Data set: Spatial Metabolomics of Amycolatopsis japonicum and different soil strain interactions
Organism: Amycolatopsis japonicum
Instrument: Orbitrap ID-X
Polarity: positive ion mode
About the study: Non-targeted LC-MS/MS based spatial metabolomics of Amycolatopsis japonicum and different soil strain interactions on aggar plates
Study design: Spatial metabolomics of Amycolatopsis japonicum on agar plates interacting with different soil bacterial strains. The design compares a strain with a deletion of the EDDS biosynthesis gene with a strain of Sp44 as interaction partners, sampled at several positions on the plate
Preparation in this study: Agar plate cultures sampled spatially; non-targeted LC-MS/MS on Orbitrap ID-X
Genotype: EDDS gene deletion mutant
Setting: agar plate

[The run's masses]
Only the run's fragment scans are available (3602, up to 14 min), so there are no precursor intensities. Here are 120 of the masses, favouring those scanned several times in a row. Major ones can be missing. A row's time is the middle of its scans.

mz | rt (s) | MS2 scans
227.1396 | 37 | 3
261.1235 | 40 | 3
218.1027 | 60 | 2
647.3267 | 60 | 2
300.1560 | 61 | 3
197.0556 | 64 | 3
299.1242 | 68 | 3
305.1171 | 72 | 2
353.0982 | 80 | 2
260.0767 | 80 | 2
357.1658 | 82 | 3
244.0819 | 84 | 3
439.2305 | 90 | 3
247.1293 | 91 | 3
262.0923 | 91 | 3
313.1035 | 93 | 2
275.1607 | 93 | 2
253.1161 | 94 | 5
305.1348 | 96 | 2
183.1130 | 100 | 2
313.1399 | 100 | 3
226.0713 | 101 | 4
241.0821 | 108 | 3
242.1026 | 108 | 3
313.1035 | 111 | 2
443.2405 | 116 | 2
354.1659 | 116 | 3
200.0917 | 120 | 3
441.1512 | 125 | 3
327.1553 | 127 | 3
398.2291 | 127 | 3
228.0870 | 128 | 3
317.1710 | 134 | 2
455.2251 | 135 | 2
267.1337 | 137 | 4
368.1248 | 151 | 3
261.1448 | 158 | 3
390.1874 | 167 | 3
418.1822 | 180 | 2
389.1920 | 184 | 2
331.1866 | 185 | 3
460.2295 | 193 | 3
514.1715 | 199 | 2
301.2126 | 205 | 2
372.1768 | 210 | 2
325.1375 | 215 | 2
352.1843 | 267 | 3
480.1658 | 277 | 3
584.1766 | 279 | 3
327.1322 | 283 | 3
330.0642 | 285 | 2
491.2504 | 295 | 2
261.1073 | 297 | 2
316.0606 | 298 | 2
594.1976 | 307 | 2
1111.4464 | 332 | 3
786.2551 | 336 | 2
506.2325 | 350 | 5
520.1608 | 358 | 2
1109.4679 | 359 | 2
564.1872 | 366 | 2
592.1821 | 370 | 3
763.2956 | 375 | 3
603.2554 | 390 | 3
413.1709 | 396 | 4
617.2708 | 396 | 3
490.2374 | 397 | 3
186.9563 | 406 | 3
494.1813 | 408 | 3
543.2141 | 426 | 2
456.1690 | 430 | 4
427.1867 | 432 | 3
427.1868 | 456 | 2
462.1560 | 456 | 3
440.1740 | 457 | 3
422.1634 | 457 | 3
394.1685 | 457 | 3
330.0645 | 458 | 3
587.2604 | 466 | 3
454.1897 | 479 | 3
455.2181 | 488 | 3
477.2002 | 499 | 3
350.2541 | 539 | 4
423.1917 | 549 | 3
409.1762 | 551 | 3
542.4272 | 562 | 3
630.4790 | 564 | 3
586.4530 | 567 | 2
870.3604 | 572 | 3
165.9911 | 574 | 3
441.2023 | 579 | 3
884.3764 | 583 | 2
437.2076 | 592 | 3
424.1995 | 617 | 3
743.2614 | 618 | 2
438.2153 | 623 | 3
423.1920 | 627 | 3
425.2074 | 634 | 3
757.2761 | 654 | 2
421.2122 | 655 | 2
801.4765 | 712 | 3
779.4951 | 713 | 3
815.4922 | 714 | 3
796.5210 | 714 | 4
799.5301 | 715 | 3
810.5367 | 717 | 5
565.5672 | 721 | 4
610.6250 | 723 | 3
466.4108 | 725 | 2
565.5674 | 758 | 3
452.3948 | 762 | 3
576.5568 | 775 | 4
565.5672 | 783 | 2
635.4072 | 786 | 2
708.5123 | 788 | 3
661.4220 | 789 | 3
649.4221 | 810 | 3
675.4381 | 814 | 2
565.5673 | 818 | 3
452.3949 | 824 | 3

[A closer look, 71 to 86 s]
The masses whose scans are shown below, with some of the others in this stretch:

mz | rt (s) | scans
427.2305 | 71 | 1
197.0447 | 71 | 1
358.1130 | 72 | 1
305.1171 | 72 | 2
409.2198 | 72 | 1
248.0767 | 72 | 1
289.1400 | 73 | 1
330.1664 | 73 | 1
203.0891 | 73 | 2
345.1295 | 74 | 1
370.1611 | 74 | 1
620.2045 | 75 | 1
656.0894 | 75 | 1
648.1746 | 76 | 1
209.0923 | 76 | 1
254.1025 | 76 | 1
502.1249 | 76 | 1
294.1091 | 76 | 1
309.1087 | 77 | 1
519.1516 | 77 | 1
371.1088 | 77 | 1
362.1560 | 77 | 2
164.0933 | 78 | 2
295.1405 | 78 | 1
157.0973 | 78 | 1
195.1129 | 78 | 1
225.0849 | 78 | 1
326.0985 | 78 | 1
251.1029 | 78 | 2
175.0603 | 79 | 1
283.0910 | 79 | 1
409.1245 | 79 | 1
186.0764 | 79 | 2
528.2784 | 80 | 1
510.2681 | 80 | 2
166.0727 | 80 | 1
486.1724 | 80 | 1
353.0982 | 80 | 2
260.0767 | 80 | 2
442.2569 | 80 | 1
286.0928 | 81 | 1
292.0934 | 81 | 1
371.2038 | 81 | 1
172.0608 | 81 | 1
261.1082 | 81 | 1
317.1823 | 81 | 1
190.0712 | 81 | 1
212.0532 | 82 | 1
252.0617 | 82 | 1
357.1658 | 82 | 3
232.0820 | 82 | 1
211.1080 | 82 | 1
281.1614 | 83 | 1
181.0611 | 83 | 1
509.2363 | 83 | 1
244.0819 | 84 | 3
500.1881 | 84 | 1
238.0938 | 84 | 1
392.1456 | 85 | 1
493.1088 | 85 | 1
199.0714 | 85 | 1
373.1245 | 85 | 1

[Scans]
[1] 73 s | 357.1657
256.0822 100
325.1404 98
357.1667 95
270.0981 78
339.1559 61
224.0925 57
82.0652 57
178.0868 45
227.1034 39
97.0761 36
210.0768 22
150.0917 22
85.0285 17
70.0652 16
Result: Likely formula C16H24N2O7 ([M+H]+, ion C16H25N2O7+).
Annotated peaks: 357.1667 C16H25N2O7+ precursor; 339.1559 C16H23N2O6+ loss of H2O; 325.1404 C15H21N2O6+ loss of CH4O; 270.0981 C12H16NO6+ loss of C4H9NO; 256.0822 C11H14NO6+ loss of C5H11NO; 227.1034 C10H15N2O4+ loss of C6H10O3; 224.0925 C11H14NO4+ loss of C5H11NO3; 210.0768 C10H12NO4+ loss of C6H13NO3; 178.0868 C10H12NO2+ loss of C6H13NO5; 150.0917 C9H12NO+; 97.0761 C5H9N2+; 85.0285 C4H5O2+; 82.0652 C5H8N+; 70.0652 C4H8N+

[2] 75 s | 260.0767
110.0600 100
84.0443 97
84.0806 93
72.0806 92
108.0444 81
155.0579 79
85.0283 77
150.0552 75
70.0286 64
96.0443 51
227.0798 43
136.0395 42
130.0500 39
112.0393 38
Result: Composition C10H14NO7+; not identified further.
Annotated peaks: 155.0579 C7H9NO3+•; 150.0552 C8H8NO2+ loss of C2H6O5; 136.0395 C7H6NO2+ loss of C3H8O5; 130.0500 C5H8NO3+ loss of C5H6O4; 112.0393 C5H6NO2+ loss of C5H8O5; 110.0600 C6H8NO+ loss of C4H6O6; 108.0444 C6H6NO+ loss of C4H8O6; 96.0443 C5H6NO+ loss of C5H8O6; 85.0283 C4H5O2+ loss of C6H9NO5; 84.0806 C5H10N+ loss of C5H4O7; 84.0443 C4H6NO+ loss of C6H8O6; 72.0806 C4H10N+ loss of C6H4O7; 70.0286 C3H4NO+ loss of C7H10O6

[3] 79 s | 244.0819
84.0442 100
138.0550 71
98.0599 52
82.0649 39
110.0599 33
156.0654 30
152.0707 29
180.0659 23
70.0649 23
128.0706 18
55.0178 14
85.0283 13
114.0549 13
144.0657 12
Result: Composition C10H14NO6+; not identified further. Likely class: Carboxylic acids and derivatives.
Annotated peaks: 180.0659 C9H10NO3+ loss of CH2O2 + H2O; 156.0654 C7H10NO3+ loss of C3H4O3; 152.0707 C8H10NO2+ loss of C2H4O4; 144.0657 C6H10NO3+ loss of C4H4O3; 138.0550 C7H8NO2+ loss of C3H6O4; 128.0706 C6H10NO2+ loss of C4H4O4; 114.0549 C5H8NO2+ loss of C5H6O4; 110.0599 C6H8NO+ loss of C4H6O5; 98.0599 C5H8NO+ loss of C5H6O5; 85.0283 C4H5O2+ loss of C6H9NO4; 84.0442 C4H6NO+ loss of C6H8O5; 82.0649 C5H8N+ loss of C5H6O6; 70.0649 C4H8N+ loss of C6H6O6; 55.0178 C3H3O+ loss of C7H11NO5
Candidates for C10H13NO6 [M+H]+, with the chance of each: 0.11 2-(2,6-dioxopiperidin-1-yl)pentanedioic acid, O=C(O)CCC(C(=O)O)N1C(=O)CCCC1=O; 0.89 none of these

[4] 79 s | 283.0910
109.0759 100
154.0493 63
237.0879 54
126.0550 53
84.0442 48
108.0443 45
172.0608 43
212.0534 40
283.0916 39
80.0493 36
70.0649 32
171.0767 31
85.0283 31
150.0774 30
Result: Best ion formula, uncertain: C10H16N2NaO6+. Another ion of the same compound would help confirm this.
Annotated peaks: 283.0916 C10H16N2NaO6+ precursor; 212.0534 C7H11NNaO5+ loss of C3H5NO; 172.0608 C7H10NO4+ loss of C3H6NNaO2; 171.0767 C7H11N2O3+ loss of C3H5NaO3; 154.0493 C7H8NO3+ loss of C3H8NNaO3; 126.0550 C6H8NO2+ loss of C4H8NNaO4; 109.0759 C6H9N2+ loss of C4H7NaO6; 108.0443 C6H6NO+ loss of C4H10NNaO5; 85.0283 C4H5O2+ loss of C6H11N2NaO4; 84.0442 C4H6NO+ loss of C6H10NNaO5; 80.0493 C5H6N+; 70.0649 C4H8N+

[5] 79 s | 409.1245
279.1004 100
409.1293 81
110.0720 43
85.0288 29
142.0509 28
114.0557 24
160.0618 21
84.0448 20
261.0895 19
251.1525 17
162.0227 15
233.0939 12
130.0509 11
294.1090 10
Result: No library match. Formula: undetermined. By mass alone: 160.0618 C7H6N5+, 85.0288 C4H5O2+, 84.0448 C4H6NO+. Possible markers: 84.0448 (glutamate or glutamine fragment).

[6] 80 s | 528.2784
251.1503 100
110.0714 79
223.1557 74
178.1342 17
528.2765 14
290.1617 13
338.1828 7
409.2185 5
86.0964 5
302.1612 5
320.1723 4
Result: Best ion formula, uncertain: C22H38N7O8+.
Annotated peaks: 528.2765 C22H38N7O8+ precursor; 409.2185 C18H29N6O5+ loss of C4H9NO3; 338.1828 C15H24N5O4+ loss of C7H14N2O4; 320.1723 C15H22N5O3+; 302.1612 C15H20N5O2+; 290.1617 C14H20N5O2+; 251.1503 C12H19N4O2+; 223.1557 C11H19N4O+; 178.1342 C10H16N3+; 110.0714 C5H8N3+; 86.0964 C5H12N+

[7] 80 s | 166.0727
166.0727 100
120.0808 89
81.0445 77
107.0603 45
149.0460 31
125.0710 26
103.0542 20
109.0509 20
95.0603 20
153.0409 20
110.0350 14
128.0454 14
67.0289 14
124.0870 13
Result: Likely formula C6H7N5O ([M+H]+, ion C6H8N5O+).

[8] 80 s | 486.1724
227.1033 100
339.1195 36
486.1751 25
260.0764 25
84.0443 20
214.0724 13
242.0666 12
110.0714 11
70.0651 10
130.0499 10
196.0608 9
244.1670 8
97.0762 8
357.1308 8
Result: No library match. Tentative formulas, best first: C20H28N3O11+ 0.45. By mass alone: 130.0499 C5H8NO3+, 110.0714 C5H8N3+, 97.0762 C5H9N2+, 84.0443 C4H6NO+, 70.0651 C4H8N+. Possible markers: 84.0443 (glutamate or glutamine fragment).

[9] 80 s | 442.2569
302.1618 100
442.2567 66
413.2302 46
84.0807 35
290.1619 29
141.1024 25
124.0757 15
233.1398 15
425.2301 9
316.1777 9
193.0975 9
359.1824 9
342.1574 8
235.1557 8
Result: Likely formula C22H31N7O3 ([M+H]+, ion C22H32N7O3+).
Annotated peaks: 442.2567 C22H32N7O3+ precursor; 425.2301 C22H29N6O3+ loss of NH3; 413.2302 C21H29N6O3+ loss of CH3N; 359.1824 C17H23N6O3+ loss of C5H9N; 302.1618 C15H20N5O2+ loss of C7H12N2O; 290.1619 C14H20N5O2+ loss of C8H12N2O; 235.1557 C12H19N4O+; 233.1398 C12H17N4O+; 193.0975 C10H13N2O2+; 141.1024 C7H13N2O+; 124.0757 C7H10NO+; 84.0807 C5H10N+

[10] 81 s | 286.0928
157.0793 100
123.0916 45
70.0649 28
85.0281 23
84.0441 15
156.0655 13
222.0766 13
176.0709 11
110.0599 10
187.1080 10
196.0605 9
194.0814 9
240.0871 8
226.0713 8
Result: Best ion formula, uncertain: C12H16NO7+. Some main peaks are unassigned, so the spectrum may be mixed.

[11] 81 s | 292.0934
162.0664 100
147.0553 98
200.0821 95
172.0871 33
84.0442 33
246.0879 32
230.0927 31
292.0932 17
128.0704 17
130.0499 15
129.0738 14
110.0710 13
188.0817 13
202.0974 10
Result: Likely formula C13H13N3O5 ([M+H]+, ion C13H14N3O5+). Likely class: Carboxylic acids and derivatives.
Annotated peaks: 292.0932 C13H14N3O5+ precursor; 246.0879 C12H12N3O3+ loss of CH2O2; 230.0927 C12H12N3O2+ loss of CH2O3; 202.0974 C11H12N3O+ loss of C2H2O4; 200.0821 C11H10N3O+ loss of C2H4O4; 188.0817 C10H10N3O+ loss of C3H4O4; 172.0871 C10H10N3+ loss of C3H4O5; 162.0664 C8H8N3O+ loss of C5H6O4; 147.0553 C8H7N2O+ loss of C5H7NO4; 130.0499 C5H8NO3+ loss of C8H6N2O2; 128.0704 C6H10NO2+ loss of C7H4N2O3; 110.0710 C5H8N3+ loss of C8H6O5; 84.0442 C4H6NO+
Candidates for C13H13N3O5 [M+H]+, with the chance of each: 0.09 O=C(O)CCC(NC(=O)c1ccc2nccn2c1)C(=O)O (in silico); 0.04 2-(3H-benzimidazole-5-carbonylamino)pentanedioic acid, O=C(O)CCC(NC(=O)c1ccc2nc[nH]c2c1)C(=O)O; 0.87 none of these

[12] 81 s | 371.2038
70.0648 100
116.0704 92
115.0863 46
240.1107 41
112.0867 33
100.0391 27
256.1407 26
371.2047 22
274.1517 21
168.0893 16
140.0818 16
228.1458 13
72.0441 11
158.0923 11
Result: Likely formula C15H26N6O5 ([M+H]+, ion C15H27N6O5+).
Annotated peaks: 371.2047 C15H27N6O5+ precursor; 274.1517 C10H20N5O4+ loss of C5H7NO; 256.1407 C10H18N5O3+ loss of C5H9NO2; 228.1458 C9H18N5O2+ loss of C6H9NO3; 168.0893 C8H12N2O2+•; 158.0923 C6H12N3O2+; 140.0818 C6H10N3O+; 116.0704 C5H10NO2+; 115.0863 C5H11N2O+; 112.0867 C5H10N3+; 100.0391 C4H6NO2+; 72.0441 C3H6NO+; 70.0648 C4H8N+

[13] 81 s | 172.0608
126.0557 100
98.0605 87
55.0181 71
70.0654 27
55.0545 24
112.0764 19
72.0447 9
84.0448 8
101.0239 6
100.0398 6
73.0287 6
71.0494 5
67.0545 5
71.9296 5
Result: Composition C7H10NO4+; not identified further.
Annotated peaks: 126.0557 C6H8NO2+ loss of CH2O2; 101.0239 C4H5O3+ loss of C3H5NO; 100.0398 C4H6NO2+ loss of C3H4O2; 98.0605 C5H8NO+ loss of C2H2O3; 84.0448 C4H6NO+ loss of C3H4O3; 73.0287 C3H5O2+ loss of C4H5NO2; 72.0447 C3H6NO+ loss of C4H4O3; 71.0494 C4H7O+ loss of C3H3NO3; 70.0654 C4H8N+ loss of C3H2O4; 67.0545 C5H7+ loss of C2H3NO4; 55.0545 C4H7+ loss of C3H3NO4; 55.0181 C3H3O+ loss of C4H7NO3

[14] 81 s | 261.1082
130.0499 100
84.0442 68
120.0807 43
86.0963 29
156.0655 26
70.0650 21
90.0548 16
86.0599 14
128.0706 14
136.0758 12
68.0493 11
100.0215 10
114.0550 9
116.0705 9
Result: Likely formula C10H16N2O6 ([M+H]+, ion C10H17N2O6+). Likely class: Carboxylic acids and derivatives.
Annotated peaks: 156.0655 C7H10NO3+ loss of C3H7NO3; 136.0758 C8H10NO+ loss of C2H7NO5; 130.0499 C5H8NO3+ loss of C5H9NO3; 128.0706 C6H10NO2+ loss of C4H7NO4; 120.0807 C8H10N+ loss of C2H7NO6; 116.0705 C5H10NO2+ loss of C5H7NO4; 114.0550 C5H8NO2+ loss of C5H9NO4; 90.0548 C3H8NO2+ loss of C7H9NO4; 86.0963 C5H12N+ loss of C5H5NO6; 86.0599 C4H8NO+ loss of C6H9NO5; 84.0442 C4H6NO+ loss of C6H11NO5; 70.0650 C4H8N+ loss of C6H9NO6; 68.0493 C4H6N+ loss of C6H11NO6

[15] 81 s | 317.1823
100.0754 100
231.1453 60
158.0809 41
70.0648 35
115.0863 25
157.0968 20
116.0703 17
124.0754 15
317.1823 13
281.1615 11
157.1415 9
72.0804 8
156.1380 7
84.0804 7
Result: Likely formula C13H24N4O5 ([M+H]+, ion C13H25N4O5+).
Annotated peaks: 317.1823 C13H25N4O5+ precursor; 281.1615 C13H21N4O3+ loss of 2 H2O; 231.1453 C9H19N4O3+ loss of C4H6O2; 158.0809 C7H12NO3+ loss of C6H13N3O2; 157.0968 C7H13N2O2+ loss of C6H12N2O3; 156.1380 C9H18NO+ loss of C4H7N3O4; 124.0754 C7H10NO+ loss of C6H15N3O4; 116.0703 C5H10NO2+; 115.0863 C5H11N2O+; 100.0754 C5H10NO+; 84.0804 C5H10N+; 72.0804 C4H10N+; 70.0648 C4H8N+

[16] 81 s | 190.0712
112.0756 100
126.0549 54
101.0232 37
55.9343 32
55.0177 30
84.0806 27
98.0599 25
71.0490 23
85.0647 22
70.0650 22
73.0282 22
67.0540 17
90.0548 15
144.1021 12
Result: [M+H]+ of C7H11NO5, probably 4-(1-carboxyethylamino)-4-oxobutanoic acid, CC(NC(=O)CCC(=O)O)C(=O)O. Likely class: Carboxylic acids and derivatives.
Annotated peaks: 126.0549 C6H8NO2+ loss of CH2O2 + H2O; 112.0756 C6H10NO+ loss of CH2O4; 101.0232 C4H5O3+ (piece *C(=O)CCC(=O)O); 98.0599 C5H8NO+ loss of C2H4O4; 90.0548 C3H8NO2+ loss of C4H4O3; 85.0647 C5H9O+ loss of C2H3NO4; 84.0806 C5H10N+ loss of C2H2O5; 73.0282 C3H5O2+ loss of C4H7NO3; 71.0490 C4H7O+ loss of C3H5NO4; 70.0650 C4H8N+ loss of C3H4O5; 67.0540 C5H7+ loss of C2H5NO5; 55.0177 C3H3O+ loss of C4H9NO4
Candidates for C7H11NO5 [M+H]+, with the chance of each: 0.71 4-(1-carboxyethylamino)-4-oxobutanoic acid, CC(NC(=O)CCC(=O)O)C(=O)O; 0.29 none of these

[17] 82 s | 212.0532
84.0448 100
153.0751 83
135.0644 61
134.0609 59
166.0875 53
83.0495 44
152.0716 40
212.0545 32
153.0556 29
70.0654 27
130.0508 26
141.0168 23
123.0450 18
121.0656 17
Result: Comes out with scan 16, and together they fit one molecule, C7H11NO5, as [M+H]+ there and [M+Na]+ here. Tentatively 4-(1-carboxyethylamino)-4-oxobutanoic acid, CC(NC(=O)CCC(=O)O)C(=O)O (C7H11NO5, [M+Na]+). Likely class: Carboxylic acids and derivatives. Another ion of the same compound would help confirm this.
Annotated peaks: 212.0545 C7H11NNaO5+ precursor; 135.0644 C5H11O4+ loss of C2NNaO; 130.0508 C5H8NO3+ loss of C2H3NaO2; 123.0450 C7H7O2+; 84.0448 C4H6NO+ loss of C3H5NaO4; 83.0495 C5H7O+ loss of C2H4NNaO4; 70.0654 C4H8N+ loss of C3H3NaO5

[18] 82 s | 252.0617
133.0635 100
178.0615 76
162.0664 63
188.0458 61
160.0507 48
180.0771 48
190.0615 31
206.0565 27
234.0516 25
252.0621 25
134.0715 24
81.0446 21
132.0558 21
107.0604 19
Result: Likely formula C10H9N3O5 ([M+H]+, ion C10H10N3O5+).
Annotated peaks: 252.0621 C10H10N3O5+ precursor; 234.0516 C10H8N3O4+ loss of H2O; 206.0565 C9H8N3O3+ loss of CH2O2; 190.0615 C9H8N3O2+ loss of CH2O3; 188.0458 C9H6N3O2+ loss of CH2O2 + H2O; 180.0771 C8H10N3O2+ loss of C2O3; 178.0615 C8H8N3O2+ loss of C2H2O3; 162.0664 C8H8N3O+ loss of C2H2O4; 160.0507 C8H6N3O+ loss of C2H4O4; 134.0715 C7H8N3+ loss of C3H2O5; 133.0635 C7H7N3+•; 132.0558 C7H6N3+ loss of C3H4O5; 107.0604 C6H7N2+ loss of C4H3NO5; 81.0446 C4H5N2+ loss of C6H5NO5

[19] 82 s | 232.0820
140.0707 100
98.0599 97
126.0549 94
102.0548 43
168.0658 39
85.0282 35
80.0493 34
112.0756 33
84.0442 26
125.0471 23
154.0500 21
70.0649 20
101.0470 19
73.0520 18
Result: Likely formula C9H13NO6 ([M+H]+, ion C9H14NO6+). Likely class: Carboxylic acids and derivatives.
Annotated peaks: 168.0658 C8H10NO3+ loss of CH2O2 + H2O; 154.0500 C7H8NO3+ loss of C2H6O3; 140.0707 C7H10NO2+ loss of C2H4O4; 126.0549 C6H8NO2+ loss of C3H6O4; 125.0471 C6H7NO2+•; 112.0756 C6H10NO+ loss of C3H4O5; 102.0548 C4H8NO2+ loss of C5H6O4; 98.0599 C5H8NO+ loss of C4H6O5; 85.0282 C4H5O2+ loss of C5H9NO4; 84.0442 C4H6NO+ loss of C5H8O5; 80.0493 C5H6N+ loss of C4H8O6; 70.0649 C4H8N+ loss of C5H6O6

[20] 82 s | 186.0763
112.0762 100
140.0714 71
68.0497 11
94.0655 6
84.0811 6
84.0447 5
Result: Likely formula C8H11NO4 ([M+H]+, ion C8H12NO4+).
Annotated peaks: 140.0714 C7H10NO2+ loss of CH2O2; 112.0762 C6H10NO+ loss of C2H2O3; 94.0655 C6H8N+ loss of C2H4O4; 84.0811 C5H10N+ loss of C3H2O4; 84.0447 C4H6NO+ loss of C4H6O3; 68.0497 C4H6N+ loss of C4H6O4
Candidates for C8H11NO4 [M+H]+, with the chance of each: 0.09 CC(=O)CN1C(=O)CCC1C(=O)O (in silico); 0.05 1-(2-oxopropanoyl)pyrrolidine-2-carboxylic acid, CC(=O)C(=O)N1CCCC1C(=O)O; 0.86 none of these

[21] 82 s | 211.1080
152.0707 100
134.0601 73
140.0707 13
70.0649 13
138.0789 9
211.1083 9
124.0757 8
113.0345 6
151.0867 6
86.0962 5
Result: Tentatively CC(=O)NCc1c(CO)cnc(C)c1O (C10H14N2O3, [M+H]+).
Annotated peaks: 211.1083 C10H15N2O3+ precursor; 152.0707 C8H10NO2+ loss of C2H5NO; 151.0867 C8H11N2O+ loss of C2H4O2; 140.0707 C7H10NO2+ loss of C3H5NO; 134.0601 C8H8NO+ loss of C2H7NO2; 124.0757 C7H10NO+ loss of C3H5NO2; 113.0345 C4H5N2O2+ loss of C6H10O; 86.0962 C5H12N+ loss of C5H3NO3; 70.0649 C4H8N+ loss of C6H7NO3
Candidates for C10H14N2O3 [M+H]+, with the chance of each: 0.59 CC(=O)NCc1c(CO)cnc(C)c1O; 0.04 CC(=O)NCc1c(C)cc(C)n(O)c1=O; 0.37 none of these

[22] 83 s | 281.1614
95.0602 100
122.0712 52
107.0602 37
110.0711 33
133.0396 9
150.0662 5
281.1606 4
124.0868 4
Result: Likely formula C13H20N4O3 ([M+H]+, ion C13H21N4O3+). Likely class: Carboxylic acids and derivatives.
Annotated peaks: 281.1606 C13H21N4O3+ precursor; 150.0662 C7H8N3O+ loss of C6H13NO2; 133.0396 C7H5N2O+ loss of C6H16N2O2; 124.0868 C6H10N3+ loss of C7H11NO3; 122.0712 C6H8N3+ loss of C7H13NO3; 110.0711 C5H8N3+ loss of C8H13NO3; 107.0602 C6H7N2+ loss of C7H14N2O3; 95.0602 C5H7N2+ loss of C8H14N2O3

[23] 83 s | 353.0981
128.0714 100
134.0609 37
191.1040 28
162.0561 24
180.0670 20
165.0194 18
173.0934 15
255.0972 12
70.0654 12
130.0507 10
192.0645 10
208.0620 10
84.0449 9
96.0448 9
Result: Best ion formula, uncertain: C15H17N2O8+. Another ion of the same compound would help confirm this.
Annotated peaks: 255.0972 C11H15N2O5+ loss of C4H2O3; 192.0645 C10H10NO3+ loss of C5H7NO5; 134.0609 C8H8NO+; 130.0507 C5H8NO3+; 128.0714 C6H10NO2+; 96.0448 C5H6NO+; 84.0449 C4H6NO+; 70.0654 C4H8N+

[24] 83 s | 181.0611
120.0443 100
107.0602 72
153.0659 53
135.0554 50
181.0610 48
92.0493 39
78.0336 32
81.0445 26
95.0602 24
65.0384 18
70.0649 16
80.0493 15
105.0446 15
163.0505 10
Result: Composition C8H9N2O3+; not identified further. Possibly formed in the source.
Annotated peaks: 181.0610 C8H9N2O3+ precursor; 163.0505 C8H7N2O2+ loss of H2O; 153.0659 C7H9N2O2+ loss of CO; 135.0554 C7H7N2O+ loss of CH2O2; 120.0443 C7H6NO+ loss of CH3NO2; 107.0602 C6H7N2+ loss of C2H2O3; 105.0446 C6H5N2+ loss of C2H4O3; 95.0602 C5H7N2+ loss of C3H2O3; 92.0493 C6H6N+ loss of C2H3NO3; 81.0445 C4H5N2+ loss of C4H4O3; 80.0493 C5H6N+ loss of C3H3NO3; 78.0336 C5H4N+ loss of C3H5NO3; 65.0384 C5H5+ loss of C3H4N2O3

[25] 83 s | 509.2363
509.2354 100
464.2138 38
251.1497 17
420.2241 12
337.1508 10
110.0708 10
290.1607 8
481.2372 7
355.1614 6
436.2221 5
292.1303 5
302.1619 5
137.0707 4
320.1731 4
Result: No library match. Formula: undetermined. Neutral losses: CH3NO to 464.2138. By mass alone: 137.0707 C7H9N2O+, 110.0708 C5H8N3+. Possible markers: 110.0708 (histidine immonium).

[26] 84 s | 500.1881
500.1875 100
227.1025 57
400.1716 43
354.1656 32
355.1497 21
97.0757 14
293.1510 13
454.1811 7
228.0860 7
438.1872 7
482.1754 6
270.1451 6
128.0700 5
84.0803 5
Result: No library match. Tentative formulas, best first: C21H30N3O11+ 0.83. If right, neutral C21H29N3O11, [M+H]+. Under C21H30N3O11+: fragments: 482.1754 C21H28N3O10+, 454.1811 C20H28N3O9+, 438.1872 C20H28N3O8+, 400.1716 C17H26N3O8+, 355.1497 C16H23N2O7+, 354.1656 C16H24N3O6+, 270.1451 C12H20N3O4+, 228.0860 C10H14NO5+, 227.1025 C10H15N2O4+, 128.0700 C6H10NO2+, 97.0757 C5H9N2+, 84.0803 C5H10N+. Neutral losses: CH2O2 to 454.1811.

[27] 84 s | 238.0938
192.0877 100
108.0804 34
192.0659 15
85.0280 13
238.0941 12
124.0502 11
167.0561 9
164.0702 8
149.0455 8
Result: Likely formula C9H11N5O3 ([M+H]+, ion C9H12N5O3+).
Annotated peaks: 238.0941 C9H12N5O3+ precursor; 192.0877 C8H10N5O+ loss of CH2O2; 167.0561 C6H7N4O2+ loss of C3H5NO; 149.0455 C6H5N4O+ loss of C3H7NO2; 124.0502 C5H6N3O+ loss of C4H6N2O2; 108.0804 C7H10N+ loss of C2H2N4O3; 85.0280 C4H5O2+ loss of C5H7N5O

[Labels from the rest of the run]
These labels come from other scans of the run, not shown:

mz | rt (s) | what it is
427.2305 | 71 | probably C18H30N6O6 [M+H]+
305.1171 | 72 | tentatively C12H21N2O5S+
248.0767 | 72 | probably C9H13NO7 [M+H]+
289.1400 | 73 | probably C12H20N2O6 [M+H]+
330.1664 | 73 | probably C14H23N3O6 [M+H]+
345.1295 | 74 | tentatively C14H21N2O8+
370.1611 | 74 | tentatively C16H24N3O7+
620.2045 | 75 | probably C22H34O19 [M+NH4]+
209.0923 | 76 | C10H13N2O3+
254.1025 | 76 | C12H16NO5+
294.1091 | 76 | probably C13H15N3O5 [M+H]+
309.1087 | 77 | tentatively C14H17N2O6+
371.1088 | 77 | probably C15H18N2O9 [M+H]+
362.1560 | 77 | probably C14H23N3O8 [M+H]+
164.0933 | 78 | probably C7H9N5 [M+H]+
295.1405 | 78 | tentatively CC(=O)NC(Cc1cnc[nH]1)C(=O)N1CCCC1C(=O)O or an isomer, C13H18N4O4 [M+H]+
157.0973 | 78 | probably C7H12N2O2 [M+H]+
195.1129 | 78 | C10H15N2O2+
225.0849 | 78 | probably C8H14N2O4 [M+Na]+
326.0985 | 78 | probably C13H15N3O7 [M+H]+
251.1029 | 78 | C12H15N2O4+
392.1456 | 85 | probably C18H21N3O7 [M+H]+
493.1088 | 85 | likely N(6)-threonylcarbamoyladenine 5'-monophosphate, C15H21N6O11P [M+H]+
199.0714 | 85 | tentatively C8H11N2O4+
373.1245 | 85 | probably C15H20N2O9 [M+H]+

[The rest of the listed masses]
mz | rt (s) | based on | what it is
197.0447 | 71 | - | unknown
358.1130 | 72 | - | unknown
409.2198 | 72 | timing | probably [M+H-H2O]+ of the molecule that gives 427.2305 (C18H30N6O6)
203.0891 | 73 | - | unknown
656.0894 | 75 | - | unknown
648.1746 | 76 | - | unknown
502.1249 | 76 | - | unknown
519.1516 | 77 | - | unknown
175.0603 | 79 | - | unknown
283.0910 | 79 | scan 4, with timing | probably [M+Na]+ of the molecule that gives 261.1082 (C10H16N2O6)
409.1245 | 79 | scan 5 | unknown
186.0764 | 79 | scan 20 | probably C8H11NO4 [M+H]+
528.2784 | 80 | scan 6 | tentatively C22H38N7O8+
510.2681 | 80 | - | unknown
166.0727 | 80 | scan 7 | probably C6H7N5O [M+H]+
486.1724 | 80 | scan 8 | unknown
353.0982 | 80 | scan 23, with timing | probably [M+H-H2O]+ of the molecule that gives 371.1088 (C15H18N2O9)
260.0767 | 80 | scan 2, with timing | C10H14NO7+, though it may just be [M+Na]+ of the molecule that gives 238.0938 (C9H11N5O3)
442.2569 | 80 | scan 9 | probably C22H31N7O3 [M+H]+
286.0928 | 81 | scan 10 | tentatively C12H16NO7+ (the spectrum may be mixed)
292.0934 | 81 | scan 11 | probably C13H13N3O5 [M+H]+
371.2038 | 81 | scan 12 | probably C15H26N6O5 [M+H]+
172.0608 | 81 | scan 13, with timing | probably [M+H-H2O]+ of the molecule that gives 190.0712 (likely 4-(1-carboxyethylamino)-4-oxobutanoic acid)
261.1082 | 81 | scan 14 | probably C10H16N2O6 [M+H]+
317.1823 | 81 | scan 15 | probably C13H24N4O5 [M+H]+
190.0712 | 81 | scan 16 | likely 4-(1-carboxyethylamino)-4-oxobutanoic acid, C7H11NO5 [M+H]+
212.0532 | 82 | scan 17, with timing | probably [M+Na]+ of the molecule that gives 190.0712 (likely 4-(1-carboxyethylamino)-4-oxobutanoic acid)
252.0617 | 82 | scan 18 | probably C10H9N3O5 [M+H]+
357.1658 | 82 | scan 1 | probably C16H24N2O7 [M+H]+
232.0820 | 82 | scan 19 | probably C9H13NO6 [M+H]+
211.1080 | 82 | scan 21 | tentatively CC(=O)NCc1c(CO)cnc(C)c1O, C10H14N2O3 [M+H]+
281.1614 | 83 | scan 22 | probably C13H20N4O3 [M+H]+
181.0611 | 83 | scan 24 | C8H9N2O3+
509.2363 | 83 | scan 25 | unknown
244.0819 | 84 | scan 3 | C10H14NO6+
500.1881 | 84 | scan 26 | unknown
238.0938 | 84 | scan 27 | probably C9H11N5O3 [M+H]+

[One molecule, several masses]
- At 71 s, 2 masses probably come from one molecule, C18H30N6O6: 427.2305 [M+H]+ and 409.2198 [M+H-H2O]+.
- At 77 s, 2 masses probably come from one molecule, C15H18N2O9: 371.1088 [M+H]+ and 353.0982 [M+H-H2O]+.
- At 81 s, 2 masses probably come from one molecule, C10H16N2O6: 261.1082 [M+H]+ and 283.0910 [M+Na]+.
- At 81 s, 3 masses probably come from one molecule, likely 4-(1-carboxyethylamino)-4-oxobutanoic acid (C7H11NO5): 190.0712 [M+H]+, 212.0532 [M+Na]+ and 172.0608 [M+H-H2O]+.